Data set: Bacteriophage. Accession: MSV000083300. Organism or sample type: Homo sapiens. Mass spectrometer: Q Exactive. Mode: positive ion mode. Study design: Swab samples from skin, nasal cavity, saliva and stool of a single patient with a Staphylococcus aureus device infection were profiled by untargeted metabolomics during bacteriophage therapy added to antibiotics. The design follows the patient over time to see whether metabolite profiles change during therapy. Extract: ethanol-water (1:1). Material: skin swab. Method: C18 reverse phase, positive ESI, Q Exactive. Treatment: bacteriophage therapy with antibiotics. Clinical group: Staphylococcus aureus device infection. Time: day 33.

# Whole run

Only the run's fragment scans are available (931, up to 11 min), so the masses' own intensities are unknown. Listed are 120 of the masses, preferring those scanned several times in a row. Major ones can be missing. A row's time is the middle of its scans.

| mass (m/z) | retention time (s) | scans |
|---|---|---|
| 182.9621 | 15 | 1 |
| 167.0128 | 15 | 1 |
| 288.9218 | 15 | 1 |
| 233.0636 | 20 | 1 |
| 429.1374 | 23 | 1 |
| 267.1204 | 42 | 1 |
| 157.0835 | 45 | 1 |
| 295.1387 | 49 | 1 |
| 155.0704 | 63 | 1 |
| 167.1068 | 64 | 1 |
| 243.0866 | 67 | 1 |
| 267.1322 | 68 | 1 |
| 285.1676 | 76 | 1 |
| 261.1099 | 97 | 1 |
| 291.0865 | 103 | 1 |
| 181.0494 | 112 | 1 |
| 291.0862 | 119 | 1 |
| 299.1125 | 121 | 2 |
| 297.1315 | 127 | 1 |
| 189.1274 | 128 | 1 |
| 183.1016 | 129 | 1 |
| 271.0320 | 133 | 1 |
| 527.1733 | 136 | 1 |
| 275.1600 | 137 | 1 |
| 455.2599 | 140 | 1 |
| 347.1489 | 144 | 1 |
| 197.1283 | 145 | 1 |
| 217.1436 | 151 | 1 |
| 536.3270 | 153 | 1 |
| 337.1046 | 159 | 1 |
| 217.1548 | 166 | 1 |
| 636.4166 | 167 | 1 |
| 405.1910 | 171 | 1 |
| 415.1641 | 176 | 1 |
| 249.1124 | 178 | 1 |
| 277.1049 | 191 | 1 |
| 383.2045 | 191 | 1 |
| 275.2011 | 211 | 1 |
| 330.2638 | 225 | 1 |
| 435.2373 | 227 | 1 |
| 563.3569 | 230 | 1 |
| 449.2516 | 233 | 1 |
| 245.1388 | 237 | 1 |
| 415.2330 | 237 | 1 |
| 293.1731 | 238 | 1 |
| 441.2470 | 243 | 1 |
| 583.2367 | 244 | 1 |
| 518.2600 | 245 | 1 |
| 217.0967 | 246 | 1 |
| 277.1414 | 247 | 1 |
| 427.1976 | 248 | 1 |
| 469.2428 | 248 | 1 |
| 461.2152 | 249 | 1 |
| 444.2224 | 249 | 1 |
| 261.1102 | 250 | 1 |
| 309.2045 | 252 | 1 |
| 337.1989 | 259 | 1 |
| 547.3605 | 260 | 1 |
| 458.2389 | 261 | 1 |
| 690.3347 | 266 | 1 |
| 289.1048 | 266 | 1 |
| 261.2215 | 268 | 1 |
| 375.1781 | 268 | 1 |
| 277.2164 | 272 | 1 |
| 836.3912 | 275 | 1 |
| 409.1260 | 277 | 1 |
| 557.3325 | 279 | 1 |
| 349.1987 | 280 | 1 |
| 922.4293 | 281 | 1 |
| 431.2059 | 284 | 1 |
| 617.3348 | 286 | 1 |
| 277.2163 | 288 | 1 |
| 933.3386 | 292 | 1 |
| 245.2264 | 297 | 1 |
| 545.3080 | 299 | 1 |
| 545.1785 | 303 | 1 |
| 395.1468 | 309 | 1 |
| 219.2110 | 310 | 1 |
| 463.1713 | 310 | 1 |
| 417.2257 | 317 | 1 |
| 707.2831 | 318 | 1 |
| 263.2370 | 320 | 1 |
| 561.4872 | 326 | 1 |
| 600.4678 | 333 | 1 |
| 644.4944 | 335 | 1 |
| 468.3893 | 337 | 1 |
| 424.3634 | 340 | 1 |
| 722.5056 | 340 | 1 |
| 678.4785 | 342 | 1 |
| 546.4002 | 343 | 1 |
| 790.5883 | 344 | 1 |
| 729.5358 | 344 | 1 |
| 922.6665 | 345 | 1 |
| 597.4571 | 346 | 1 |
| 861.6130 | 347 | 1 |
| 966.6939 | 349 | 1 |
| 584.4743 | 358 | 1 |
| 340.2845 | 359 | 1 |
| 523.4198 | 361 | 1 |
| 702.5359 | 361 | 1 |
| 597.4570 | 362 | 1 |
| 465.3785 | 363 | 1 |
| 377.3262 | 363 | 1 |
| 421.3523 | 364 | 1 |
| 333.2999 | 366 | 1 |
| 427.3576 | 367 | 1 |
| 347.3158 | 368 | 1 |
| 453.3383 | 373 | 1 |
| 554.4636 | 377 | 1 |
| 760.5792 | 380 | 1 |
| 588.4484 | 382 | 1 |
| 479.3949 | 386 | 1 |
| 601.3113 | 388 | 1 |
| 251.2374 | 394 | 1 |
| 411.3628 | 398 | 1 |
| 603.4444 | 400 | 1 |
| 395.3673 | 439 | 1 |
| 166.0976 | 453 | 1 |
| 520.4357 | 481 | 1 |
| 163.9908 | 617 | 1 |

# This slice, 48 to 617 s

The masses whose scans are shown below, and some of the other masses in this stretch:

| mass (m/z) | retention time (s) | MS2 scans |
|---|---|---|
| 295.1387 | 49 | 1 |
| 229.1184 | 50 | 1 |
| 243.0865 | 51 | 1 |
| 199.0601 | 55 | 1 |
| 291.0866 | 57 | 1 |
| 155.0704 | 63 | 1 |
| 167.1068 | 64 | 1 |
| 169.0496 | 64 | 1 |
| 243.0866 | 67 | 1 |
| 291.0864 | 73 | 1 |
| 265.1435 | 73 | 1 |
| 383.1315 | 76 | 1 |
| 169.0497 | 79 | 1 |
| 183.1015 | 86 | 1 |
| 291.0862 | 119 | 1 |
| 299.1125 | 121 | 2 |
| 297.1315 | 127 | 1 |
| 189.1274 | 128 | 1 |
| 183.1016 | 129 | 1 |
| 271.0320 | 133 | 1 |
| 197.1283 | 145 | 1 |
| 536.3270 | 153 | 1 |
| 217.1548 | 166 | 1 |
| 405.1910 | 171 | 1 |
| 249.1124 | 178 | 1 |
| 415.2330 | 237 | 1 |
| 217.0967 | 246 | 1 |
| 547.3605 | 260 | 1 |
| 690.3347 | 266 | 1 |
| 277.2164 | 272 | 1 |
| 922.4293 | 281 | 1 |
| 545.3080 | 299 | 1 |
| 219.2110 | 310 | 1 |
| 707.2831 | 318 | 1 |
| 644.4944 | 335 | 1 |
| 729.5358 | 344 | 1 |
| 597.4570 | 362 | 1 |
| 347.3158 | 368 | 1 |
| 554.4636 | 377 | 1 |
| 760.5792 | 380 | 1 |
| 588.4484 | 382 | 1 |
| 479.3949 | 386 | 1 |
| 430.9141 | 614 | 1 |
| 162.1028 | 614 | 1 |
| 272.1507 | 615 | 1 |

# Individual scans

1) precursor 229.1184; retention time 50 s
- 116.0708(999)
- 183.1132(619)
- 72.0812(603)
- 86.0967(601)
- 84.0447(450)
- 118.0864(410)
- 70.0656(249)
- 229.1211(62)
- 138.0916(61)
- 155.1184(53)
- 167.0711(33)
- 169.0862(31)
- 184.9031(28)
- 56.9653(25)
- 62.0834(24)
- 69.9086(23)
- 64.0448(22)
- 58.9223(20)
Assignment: Likely formula C10H16N2O4 ([M+H]+, ion C10H17N2O4+). Likely class: Carboxylic acids and derivatives.
Structure candidates for C10H16N2O4 [M+H]+, most likely first: Pyroglutamylvaline, CC(C)C(NC(=O)C1CCC(=O)N1)C(=O)O (0.24) | Hydroxyprolyl-Proline, O=C(O)C1CCCN1C(=O)C1CC(O)CN1 (0.03) | CC(C)C(N)C(=O)N1C(=O)CCC1C(=O)O (0.03) | none of these (0.70)
Peak assignments: m/z 70.0656 C4H8N+ (loss of C6H9NO4) | m/z 72.0812 C4H10N+ (loss of C6H7NO4) | m/z 84.0447 C4H6NO+ (loss of C6H11NO3) | m/z 86.0967 C5H12N+ (loss of C5H5NO4) | m/z 116.0708 C5H10NO2+ (loss of C5H7NO2) | m/z 118.0864 C5H12NO2+ (loss of C5H5NO2) | m/z 138.0916 C8H12NO+ (loss of C2H5NO3) | m/z 155.1184 C8H15N2O+ (loss of C2H2O3) | m/z 183.1132 C9H15N2O2+ (loss of CH2O2) | m/z 229.1211 precursor

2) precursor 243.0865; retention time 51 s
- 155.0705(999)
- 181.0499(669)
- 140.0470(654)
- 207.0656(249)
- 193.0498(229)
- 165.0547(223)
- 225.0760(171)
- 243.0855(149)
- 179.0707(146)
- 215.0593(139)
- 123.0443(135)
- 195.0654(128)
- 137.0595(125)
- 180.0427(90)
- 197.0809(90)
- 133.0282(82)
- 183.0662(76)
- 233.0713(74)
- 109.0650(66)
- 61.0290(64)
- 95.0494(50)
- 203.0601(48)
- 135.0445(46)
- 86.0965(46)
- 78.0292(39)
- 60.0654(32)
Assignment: Likely formula C11H14O6 ([M+H]+, ion C11H15O6+). Likely class: Organooxygen compounds.
Structure candidates for C11H14O6 [M+H]+, most likely first: 2,3-dihydroxy-1-(4-hydroxy-3,5-dimethoxyphenyl)propan-1-one, COc1cc(C(=O)C(O)CO)cc(OC)c1O (0.48) | methyl 2-hydroxy-2-(4-hydroxy-3,5-dimethoxyphenyl)acetate, COC(=O)C(O)c1cc(OC)c(O)c(OC)c1 (0.04) | none of these (0.48)
Peak assignments: m/z 61.0290 C2H5O2+ (loss of C9H10O4) | m/z 95.0494 C6H7O+ (loss of C5H8O5) | m/z 109.0650 C7H9O+ (loss of C4H6O5) | m/z 123.0443 C7H7O2+ (loss of C4H8O4) | m/z 133.0282 C8H5O2+ | m/z 135.0445 C8H7O2+ (loss of C3H8O4) | m/z 137.0595 C8H9O2+ (loss of C3H6O4) | m/z 140.0470 C7H8O3+• | m/z 155.0705 C8H11O3+ (loss of C3H4O3) | m/z 165.0547 C9H9O3+ (loss of C2H6O3) | m/z 179.0707 C10H11O3+ (loss of CH2O2 + H2O) | m/z 181.0499 C9H9O4+ (loss of C2H6O2) | m/z 183.0662 C9H11O4+ (loss of C2H4O2) | m/z 193.0498 C10H9O4+ | m/z 195.0654 C10H11O4+ (loss of CH4O2) | m/z 197.0809 C10H13O4+ (loss of CH2O2) | m/z 207.0656 C11H11O4+ (loss of 2 H2O) | m/z 225.0760 C11H13O5+ (loss of H2O) | m/z 243.0855 precursor

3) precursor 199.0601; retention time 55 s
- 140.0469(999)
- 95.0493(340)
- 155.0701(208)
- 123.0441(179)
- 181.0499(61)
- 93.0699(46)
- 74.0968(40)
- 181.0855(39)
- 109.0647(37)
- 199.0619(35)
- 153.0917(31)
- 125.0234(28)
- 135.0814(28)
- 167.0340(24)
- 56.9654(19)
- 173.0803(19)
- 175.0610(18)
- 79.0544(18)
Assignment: [M+H]+ of Syringic acid (C9H10O5); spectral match. COc1cc(C(=O)O)cc(OC)c1O A positional isomer or stereoisomer could give the same spectrum. (Benzenoids / Benzene and substituted derivatives).
Peak assignments: m/z 95.0493 C6H7O+ (loss of C3H4O4) | m/z 123.0441 C7H7O2+ (loss of C2H4O3) | m/z 125.0234 C6H5O3+ (loss of C3H6O2) | m/z 140.0469 C7H8O3+• | m/z 155.0701 C8H11O3+ (loss of CO2) | m/z 167.0340 C8H7O4+ (loss of CH4O) | m/z 181.0499 C9H9O4+ (loss of H2O) | m/z 199.0619 precursor

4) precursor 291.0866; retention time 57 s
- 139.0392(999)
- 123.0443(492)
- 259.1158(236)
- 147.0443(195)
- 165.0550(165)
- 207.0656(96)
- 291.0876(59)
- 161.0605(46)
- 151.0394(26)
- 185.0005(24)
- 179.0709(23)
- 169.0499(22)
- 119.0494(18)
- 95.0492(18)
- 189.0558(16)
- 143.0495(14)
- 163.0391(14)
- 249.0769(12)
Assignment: Neutral formula C15H14O6 ([M+H]+); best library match epicatechin, SMILES Oc1cc(O)c2c(c1)OC(c1ccc(O)c(O)c1)C(O)C2. Could also be 3`,4,4`,5,7-Pentahydroxyflavan (Oc1cc(O)c2c(c1)OC(c1ccc(O)c(O)c1)CC2O). (Phenylpropanoids and polyketides > Flavonoids).
Peak assignments: m/z 95.0492 C6H7O+ (loss of C9H8O5) | m/z 119.0494 C8H7O+ (loss of C7H8O5) | m/z 123.0443 C7H7O2+ (loss of C8H8O4) | m/z 139.0392 C7H7O3+ (loss of C8H8O3) | m/z 143.0495 C10H7O+ (loss of C5H8O5) | m/z 147.0443 C9H7O2+ (loss of C6H8O4) | m/z 151.0394 C8H7O3+ (loss of C7H8O3) | m/z 161.0605 C10H9O2+ (loss of C5H6O4) | m/z 163.0391 C9H7O3+ (loss of C6H8O3) | m/z 165.0550 C9H9O3+ (loss of C6H6O3) | m/z 169.0499 C8H9O4+ (loss of C7H6O2) | m/z 179.0709 C10H11O3+ (loss of C5H4O3) | m/z 189.0558 C11H9O3+ (loss of C4H6O3) | m/z 207.0656 C11H11O4+ (loss of C4H4O2) | m/z 249.0769 C13H13O5+ (loss of C2H2O) | m/z 291.0876 precursor

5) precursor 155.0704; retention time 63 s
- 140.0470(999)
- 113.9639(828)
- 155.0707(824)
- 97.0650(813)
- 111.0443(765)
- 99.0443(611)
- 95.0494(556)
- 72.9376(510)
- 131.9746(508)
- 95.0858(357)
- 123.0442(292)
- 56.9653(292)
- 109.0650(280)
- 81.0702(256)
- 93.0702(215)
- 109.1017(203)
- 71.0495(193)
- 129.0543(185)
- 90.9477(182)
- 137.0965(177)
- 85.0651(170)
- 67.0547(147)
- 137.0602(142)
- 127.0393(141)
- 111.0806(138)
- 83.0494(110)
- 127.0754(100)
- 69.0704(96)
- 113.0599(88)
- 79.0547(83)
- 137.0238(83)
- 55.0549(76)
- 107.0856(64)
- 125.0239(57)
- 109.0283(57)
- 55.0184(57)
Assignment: Likely formula C8H10O3 ([M+H]+, ion C8H11O3+). Likely class: Phenols.
Structure candidates for C8H10O3 [M+H]+, most likely first: Syringol, COc1cccc(OC)c1O (0.42) | 2,5-Dimethoxyphenol, COc1ccc(OC)c(O)c1 (0.06) | 2,4-Dimethoxyphenol, COc1ccc(O)c(OC)c1 (0.04) | none of these (0.48)
Peak assignments: m/z 55.0184 C3H3O+ (loss of C5H8O2) | m/z 55.0549 C4H7+ (loss of C4H4O3) | m/z 67.0547 C5H7+ (loss of C3H4O3) | m/z 69.0704 C5H9+ (loss of C3H2O3) | m/z 71.0495 C4H7O+ (loss of C4H4O2) | m/z 79.0547 C6H7+ (loss of C2H4O3) | m/z 81.0702 C6H9+ (loss of C2H2O3) | m/z 83.0494 C5H7O+ (loss of C3H4O2) | m/z 85.0651 C5H9O+ (loss of C3H2O2) | m/z 93.0702 C7H9+ (loss of CH2O3) | m/z 95.0494 C6H7O+ (loss of C2H4O2) | m/z 97.0650 C6H9O+ (loss of C2H2O2) | m/z 99.0443 C5H7O2+ (loss of C3H4O) | m/z 109.0283 C6H5O2+ (loss of C2H6O) | m/z 109.0650 C7H9O+ (loss of CH2O2) | m/z 111.0443 C6H7O2+ (loss of C2H4O) | m/z 111.0806 C7H11O+ (loss of CO2) | m/z 113.0599 C6H9O2+ (loss of C2H2O) | m/z 123.0442 C7H7O2+ (loss of CH4O) | m/z 125.0239 C6H5O3+ (loss of C2H6) | m/z 127.0393 C6H7O3+ (loss of C2H4) | m/z 127.0754 C7H11O2+ (loss of CO) | m/z 129.0543 C6H9O3+ (loss of C2H2) | m/z 137.0602 C8H9O2+ (loss of H2O) | m/z 140.0470 C7H8O3+• | m/z 155.0707 precursor

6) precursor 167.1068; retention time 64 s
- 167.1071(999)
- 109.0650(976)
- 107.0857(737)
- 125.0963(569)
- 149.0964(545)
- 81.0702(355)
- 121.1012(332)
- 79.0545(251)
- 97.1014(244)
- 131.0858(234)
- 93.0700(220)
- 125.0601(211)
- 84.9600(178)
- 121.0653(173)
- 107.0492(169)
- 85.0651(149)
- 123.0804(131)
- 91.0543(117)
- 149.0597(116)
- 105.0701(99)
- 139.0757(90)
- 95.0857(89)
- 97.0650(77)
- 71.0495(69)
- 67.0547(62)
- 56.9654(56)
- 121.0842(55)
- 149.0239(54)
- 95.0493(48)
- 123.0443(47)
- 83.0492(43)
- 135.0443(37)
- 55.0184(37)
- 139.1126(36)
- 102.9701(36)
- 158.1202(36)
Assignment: The ion is C10H15O2+.
Peak assignments: m/z 67.0547 C5H7+ (loss of C5H8O2) | m/z 71.0495 C4H7O+ (loss of C6H8O) | m/z 79.0545 C6H7+ (loss of C4H8O2) | m/z 81.0702 C6H9+ (loss of C4H6O2) | m/z 83.0492 C5H7O+ (loss of C5H8O) | m/z 85.0651 C5H9O+ (loss of C5H6O) | m/z 91.0543 C7H7+ (loss of C3H8O2) | m/z 93.0700 C7H9+ (loss of C3H6O2) | m/z 95.0493 C6H7O+ (loss of C4H8O) | m/z 95.0857 C7H11+ (loss of C3H4O2) | m/z 97.0650 C6H9O+ (loss of C4H6O) | m/z 97.1014 C7H13+ (loss of C3H2O2) | m/z 105.0701 C8H9+ (loss of C2H6O2) | m/z 107.0492 C7H7O+ (loss of C3H8O) | m/z 107.0857 C8H11+ (loss of C2H4O2) | m/z 109.0650 C7H9O+ (loss of C3H6O) | m/z 121.0653 C8H9O+ (loss of C2H6O) | m/z 121.1012 C9H13+ (loss of CH2O2) | m/z 123.0443 C7H7O2+ (loss of C3H8) | m/z 123.0804 C8H11O+ (loss of C2H4O) | m/z 125.0601 C7H9O2+ (loss of C3H6) | m/z 125.0963 C8H13O+ (loss of C2H2O) | m/z 131.0858 C10H11+ (loss of 2 H2O) | m/z 139.0757 C8H11O2+ (loss of C2H4) | m/z 149.0964 C10H13O+ (loss of H2O) | m/z 167.1071 precursor

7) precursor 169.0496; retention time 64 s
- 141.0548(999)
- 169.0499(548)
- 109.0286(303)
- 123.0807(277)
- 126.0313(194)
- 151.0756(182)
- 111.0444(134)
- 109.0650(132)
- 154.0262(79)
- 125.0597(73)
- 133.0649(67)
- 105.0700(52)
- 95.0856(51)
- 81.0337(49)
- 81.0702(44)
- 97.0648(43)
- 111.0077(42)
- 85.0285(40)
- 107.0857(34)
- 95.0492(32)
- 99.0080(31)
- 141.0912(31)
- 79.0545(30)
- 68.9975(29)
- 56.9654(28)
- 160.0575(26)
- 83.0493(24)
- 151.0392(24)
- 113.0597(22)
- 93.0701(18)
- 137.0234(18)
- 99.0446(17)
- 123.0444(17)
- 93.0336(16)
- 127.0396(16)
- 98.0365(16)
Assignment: Likely formula C8H8O4 ([M+H]+, ion C8H9O4+).
Structure candidates for C8H8O4 [M+H]+, most likely first: 2,6-Dimethoxyquinone, COC1=CC(=O)C=C(OC)C1=O (0.18) | 2,5-Dimethoxy-1,4-benzoquinone, COC1=CC(=O)C(OC)=CC1=O (0.14) | 4,5-dimethoxycyclohexa-3,5-diene-1,2-dione, COC1=CC(=O)C(=O)C=C1OC (0.05) | 3,5-dimethoxycyclohexa-3,5-diene-1,2-dione, COC1=CC(=O)C(=O)C(OC)=C1 (0.04) | none of these (0.59)
Peak assignments: m/z 81.0337 C5H5O+ (loss of C3H4O3) | m/z 81.0702 C6H9+ (loss of C2O4) | m/z 97.0648 C6H9O+ (loss of C2O3) | m/z 109.0286 C6H5O2+ (loss of C2H4O2) | m/z 111.0077 C5H3O3+ (loss of C3H6O) | m/z 111.0444 C6H7O2+ (loss of C2H2O2) | m/z 125.0597 C7H9O2+ (loss of CO2) | m/z 126.0313 C6H6O3+• | m/z 141.0548 C7H9O3+ (loss of CO) | m/z 169.0499 precursor

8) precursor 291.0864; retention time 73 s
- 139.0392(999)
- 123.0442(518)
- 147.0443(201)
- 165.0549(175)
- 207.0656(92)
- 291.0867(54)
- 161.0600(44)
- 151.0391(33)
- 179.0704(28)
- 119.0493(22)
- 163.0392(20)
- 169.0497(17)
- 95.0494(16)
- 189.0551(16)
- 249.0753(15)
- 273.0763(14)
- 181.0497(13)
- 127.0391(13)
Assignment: epicatechin, C15H14O6, [M+H]+, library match (level 2). SMILES Oc1cc(O)c2c(c1)OC(c1ccc(O)c(O)c1)C(O)C2 Alternative with the same formula: 3`,4,4`,5,7-Pentahydroxyflavan (Oc1cc(O)c2c(c1)OC(c1ccc(O)c(O)c1)CC2O). Belongs to Phenylpropanoids and polyketides > Flavonoids.
Peak assignments: m/z 95.0494 C6H7O+ (loss of C9H8O5) | m/z 119.0493 C8H7O+ (loss of C7H8O5) | m/z 123.0442 C7H7O2+ (loss of C8H8O4) | m/z 139.0392 C7H7O3+ (loss of C8H8O3) | m/z 147.0443 C9H7O2+ (loss of C6H8O4) | m/z 151.0391 C8H7O3+ (loss of C7H8O3) | m/z 161.0600 C10H9O2+ (loss of C5H6O4) | m/z 163.0392 C9H7O3+ (loss of C6H8O3) | m/z 165.0549 C9H9O3+ (loss of C6H6O3) | m/z 169.0497 C8H9O4+ (loss of C7H6O2) | m/z 179.0704 C10H11O3+ (loss of C5H4O3) | m/z 181.0497 C9H9O4+ (loss of C6H6O2) | m/z 189.0551 C11H9O3+ (loss of C4H6O3) | m/z 207.0656 C11H11O4+ (loss of C4H4O2) | m/z 249.0753 C13H13O5+ (loss of C2H2O) | m/z 273.0763 C15H13O5+ (loss of H2O) | m/z 291.0867 precursor

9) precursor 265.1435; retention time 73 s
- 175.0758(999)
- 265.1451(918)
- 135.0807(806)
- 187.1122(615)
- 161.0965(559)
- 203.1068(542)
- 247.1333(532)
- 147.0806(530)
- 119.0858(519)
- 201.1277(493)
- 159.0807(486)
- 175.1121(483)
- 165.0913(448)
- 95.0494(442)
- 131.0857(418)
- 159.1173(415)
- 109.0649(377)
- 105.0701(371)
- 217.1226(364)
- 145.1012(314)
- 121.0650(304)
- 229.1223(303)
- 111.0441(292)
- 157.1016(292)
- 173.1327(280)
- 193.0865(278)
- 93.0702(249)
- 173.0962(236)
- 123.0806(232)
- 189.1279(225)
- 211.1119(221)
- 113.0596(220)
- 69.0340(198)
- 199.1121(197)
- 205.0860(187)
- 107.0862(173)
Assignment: Level 4: C15H20O4 | [M+H]+.
Peak assignments: m/z 69.0340 C4H5O+ (loss of C11H16O3) | m/z 93.0702 C7H9+ (loss of C8H12O4) | m/z 95.0494 C6H7O+ (loss of C9H14O3) | m/z 105.0701 C8H9+ (loss of C7H12O4) | m/z 107.0862 C8H11+ (loss of C7H10O4) | m/z 109.0649 C7H9O+ (loss of C8H12O3) | m/z 111.0441 C6H7O2+ (loss of C9H14O2) | m/z 113.0596 C6H9O2+ (loss of C9H12O2) | m/z 119.0858 C9H11+ (loss of C6H10O4) | m/z 121.0650 C8H9O+ (loss of C7H12O3) | m/z 123.0806 C8H11O+ (loss of C7H10O3) | m/z 131.0857 C10H11+ (loss of C5H10O4) | m/z 135.0807 C9H11O+ (loss of C6H10O3) | m/z 145.1012 C11H13+ (loss of C4H8O4) | m/z 147.0806 C10H11O+ (loss of C5H10O3) | m/z 157.1016 C12H13+ (loss of C3H8O4) | m/z 159.0807 C11H11O+ (loss of C4H10O3) | m/z 159.1173 C12H15+ (loss of C3H6O4) | m/z 161.0965 C11H13O+ (loss of C4H8O3) | m/z 165.0913 C10H13O2+ (loss of C5H8O2) | m/z 173.0962 C12H13O+ (loss of C3H8O3) | m/z 173.1327 C13H17+ (loss of C2H4O4) | m/z 175.0758 C11H11O2+ (loss of C4H10O2) | m/z 175.1121 C12H15O+ (loss of C3H6O3) | m/z 187.1122 C13H15O+ (loss of C2H6O3) | m/z 189.1279 C13H17O+ (loss of C2H4O3) | m/z 193.0865 C11H13O3+ (loss of C4H8O) | m/z 199.1121 C14H15O+ | m/z 201.1277 C14H17O+ (loss of CH2O2 + H2O) | m/z 203.1068 C13H15O2+ (loss of C2H6O2) | m/z 205.0860 C12H13O3+ (loss of C3H8O) | m/z 211.1119 C15H15O+ (loss of 3 H2O) | m/z 217.1226 C14H17O2+ (loss of CH4O2) | m/z 229.1223 C15H17O2+ (loss of 2 H2O) | m/z 247.1333 C15H19O3+ (loss of H2O) | m/z 265.1451 precursor

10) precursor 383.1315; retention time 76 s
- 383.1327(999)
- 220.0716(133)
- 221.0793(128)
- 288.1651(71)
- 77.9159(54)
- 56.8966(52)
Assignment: The ion is C16H24NaO9+.
Peak assignments: m/z 220.0716 C10H13NaO4+• | m/z 221.0793 C10H14NaO4+ (loss of C6H10O5) | m/z 383.1327 precursor

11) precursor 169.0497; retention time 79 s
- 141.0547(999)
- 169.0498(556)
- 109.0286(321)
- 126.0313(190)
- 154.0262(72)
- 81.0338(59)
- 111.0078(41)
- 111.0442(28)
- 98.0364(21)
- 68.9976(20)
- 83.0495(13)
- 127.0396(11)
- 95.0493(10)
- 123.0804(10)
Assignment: Likely formula C8H8O4 ([M+H]+, ion C8H9O4+).
Peak assignments: m/z 81.0338 C5H5O+ (loss of C3H4O3) | m/z 109.0286 C6H5O2+ (loss of C2H4O2) | m/z 111.0078 C5H3O3+ (loss of C3H6O) | m/z 126.0313 C6H6O3+• | m/z 141.0547 C7H9O3+ (loss of CO) | m/z 169.0498 precursor

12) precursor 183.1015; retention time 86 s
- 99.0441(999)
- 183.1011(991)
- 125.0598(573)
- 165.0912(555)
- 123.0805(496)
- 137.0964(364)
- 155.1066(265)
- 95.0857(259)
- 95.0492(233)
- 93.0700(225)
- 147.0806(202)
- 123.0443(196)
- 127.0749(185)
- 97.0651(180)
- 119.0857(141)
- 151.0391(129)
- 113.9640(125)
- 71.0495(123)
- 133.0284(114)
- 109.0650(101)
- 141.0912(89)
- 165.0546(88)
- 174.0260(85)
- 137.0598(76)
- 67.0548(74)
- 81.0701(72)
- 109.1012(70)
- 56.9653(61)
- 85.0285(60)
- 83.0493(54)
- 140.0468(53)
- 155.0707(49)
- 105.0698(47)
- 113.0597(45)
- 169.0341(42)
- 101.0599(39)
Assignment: The ion is C10H15O3+.
Peak assignments: m/z 67.0548 C5H7+ (loss of C5H8O3) | m/z 71.0495 C4H7O+ (loss of C6H8O2) | m/z 81.0701 C6H9+ (loss of C4H6O3) | m/z 83.0493 C5H7O+ (loss of C5H8O2) | m/z 85.0285 C4H5O2+ (loss of C6H10O) | m/z 93.0700 C7H9+ (loss of C3H6O3) | m/z 95.0492 C6H7O+ (loss of C4H8O2) | m/z 95.0857 C7H11+ (loss of C3H4O3) | m/z 97.0651 C6H9O+ (loss of C4H6O2) | m/z 99.0441 C5H7O2+ (loss of C5H8O) | m/z 105.0698 C8H9+ (loss of C2H6O3) | m/z 109.0650 C7H9O+ (loss of C3H6O2) | m/z 109.1012 C8H13+ (loss of C2H2O3) | m/z 113.0597 C6H9O2+ (loss of C4H6O) | m/z 119.0857 C9H11+ (loss of CH2O2 + H2O) | m/z 123.0443 C7H7O2+ (loss of C3H8O) | m/z 123.0805 C8H11O+ (loss of C2H4O2) | m/z 125.0598 C7H9O2+ (loss of C3H6O) | m/z 127.0749 C7H11O2+ (loss of C3H4O) | m/z 137.0598 C8H9O2+ (loss of C2H6O) | m/z 137.0964 C9H13O+ (loss of CH2O2) | m/z 141.0912 C8H13O2+ (loss of C2H2O) | m/z 147.0806 C10H11O+ (loss of 2 H2O) | m/z 155.0707 C8H11O3+ (loss of C2H4) | m/z 155.1066 C9H15O2+ (loss of CO) | m/z 165.0912 C10H13O2+ (loss of H2O) | m/z 183.1011 precursor

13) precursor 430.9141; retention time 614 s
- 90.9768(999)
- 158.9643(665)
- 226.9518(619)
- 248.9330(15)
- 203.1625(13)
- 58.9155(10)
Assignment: Reads as salt cluster ion.

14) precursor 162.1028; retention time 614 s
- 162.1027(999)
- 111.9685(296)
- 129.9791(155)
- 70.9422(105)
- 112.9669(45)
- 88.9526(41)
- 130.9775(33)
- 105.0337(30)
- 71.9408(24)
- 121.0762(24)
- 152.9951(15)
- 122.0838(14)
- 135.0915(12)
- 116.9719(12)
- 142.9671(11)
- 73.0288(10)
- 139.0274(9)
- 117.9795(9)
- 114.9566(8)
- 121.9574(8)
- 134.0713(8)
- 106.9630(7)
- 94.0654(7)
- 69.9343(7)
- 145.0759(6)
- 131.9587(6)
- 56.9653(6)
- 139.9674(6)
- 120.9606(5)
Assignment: Best ion formula, uncertain: C9H12N3+.

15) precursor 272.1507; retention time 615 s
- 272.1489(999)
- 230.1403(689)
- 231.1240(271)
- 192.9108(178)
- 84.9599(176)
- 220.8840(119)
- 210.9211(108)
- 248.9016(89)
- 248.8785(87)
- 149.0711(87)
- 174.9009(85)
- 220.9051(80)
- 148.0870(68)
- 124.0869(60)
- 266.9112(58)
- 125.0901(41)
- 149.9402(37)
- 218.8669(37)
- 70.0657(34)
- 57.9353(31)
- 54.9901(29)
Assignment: Reads as inorganic or metal-containing ion. A better scan would help confirm this.

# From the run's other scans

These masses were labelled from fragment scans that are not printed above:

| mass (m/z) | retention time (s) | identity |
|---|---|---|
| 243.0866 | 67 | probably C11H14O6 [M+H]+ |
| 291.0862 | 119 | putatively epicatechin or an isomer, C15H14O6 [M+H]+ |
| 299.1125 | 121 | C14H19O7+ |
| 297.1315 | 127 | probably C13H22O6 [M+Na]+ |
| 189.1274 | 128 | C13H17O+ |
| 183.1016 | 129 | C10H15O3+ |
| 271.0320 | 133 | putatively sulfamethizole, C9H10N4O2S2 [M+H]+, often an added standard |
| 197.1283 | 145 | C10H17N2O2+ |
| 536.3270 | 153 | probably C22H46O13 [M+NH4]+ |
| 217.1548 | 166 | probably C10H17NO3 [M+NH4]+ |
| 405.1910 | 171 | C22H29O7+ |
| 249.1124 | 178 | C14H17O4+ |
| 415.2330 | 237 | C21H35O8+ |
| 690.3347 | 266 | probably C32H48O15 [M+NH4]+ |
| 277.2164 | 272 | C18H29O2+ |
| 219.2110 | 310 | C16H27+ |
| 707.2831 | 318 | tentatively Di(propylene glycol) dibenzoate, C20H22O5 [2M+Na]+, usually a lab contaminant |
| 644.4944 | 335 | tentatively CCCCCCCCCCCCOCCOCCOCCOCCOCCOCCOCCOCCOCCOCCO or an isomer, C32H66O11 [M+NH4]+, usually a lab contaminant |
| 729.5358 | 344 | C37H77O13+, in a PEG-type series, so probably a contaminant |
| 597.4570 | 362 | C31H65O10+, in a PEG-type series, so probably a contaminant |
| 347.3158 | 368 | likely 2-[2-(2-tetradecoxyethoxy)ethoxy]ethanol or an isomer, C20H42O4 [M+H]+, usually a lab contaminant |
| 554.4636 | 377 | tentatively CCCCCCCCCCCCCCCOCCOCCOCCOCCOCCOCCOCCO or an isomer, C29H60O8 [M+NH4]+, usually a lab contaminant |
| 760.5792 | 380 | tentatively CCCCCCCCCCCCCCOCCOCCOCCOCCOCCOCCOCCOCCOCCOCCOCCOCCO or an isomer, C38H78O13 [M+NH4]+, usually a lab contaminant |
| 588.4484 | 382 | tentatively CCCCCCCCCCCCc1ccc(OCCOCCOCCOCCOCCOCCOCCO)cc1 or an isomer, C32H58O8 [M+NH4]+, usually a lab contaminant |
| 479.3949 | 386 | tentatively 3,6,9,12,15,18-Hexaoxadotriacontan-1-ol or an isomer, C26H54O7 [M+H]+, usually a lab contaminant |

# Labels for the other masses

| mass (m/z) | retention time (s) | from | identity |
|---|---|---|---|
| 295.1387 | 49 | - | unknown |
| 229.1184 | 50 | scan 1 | probably C10H16N2O4 [M+H]+ |
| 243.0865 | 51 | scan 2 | probably C11H14O6 [M+H]+ |
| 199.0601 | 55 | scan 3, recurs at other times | putatively Syringic acid, C9H10O5 [M+H]+ (perhaps background, or a peak's tail) |
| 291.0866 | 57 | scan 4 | putatively epicatechin or an isomer, C15H14O6 [M+H]+ |
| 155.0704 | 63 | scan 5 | probably C8H10O3 [M+H]+ |
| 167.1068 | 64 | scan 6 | C10H15O2+ |
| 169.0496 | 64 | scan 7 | probably C8H8O4 [M+H]+ |
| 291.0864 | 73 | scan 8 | putatively epicatechin or an isomer, C15H14O6 [M+H]+ |
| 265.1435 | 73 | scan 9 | probably C15H20O4 [M+H]+ |
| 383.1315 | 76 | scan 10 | C16H24NaO9+ |
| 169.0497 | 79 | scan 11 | probably C8H8O4 [M+H]+ |
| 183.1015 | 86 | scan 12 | C10H15O3+ |
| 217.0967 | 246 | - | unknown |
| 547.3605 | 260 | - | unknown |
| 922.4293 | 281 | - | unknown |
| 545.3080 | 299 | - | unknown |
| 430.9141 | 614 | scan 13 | probably a salt cluster ion |
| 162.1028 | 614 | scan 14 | tentatively C9H12N3+ |
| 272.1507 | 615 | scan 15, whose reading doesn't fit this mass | unknown |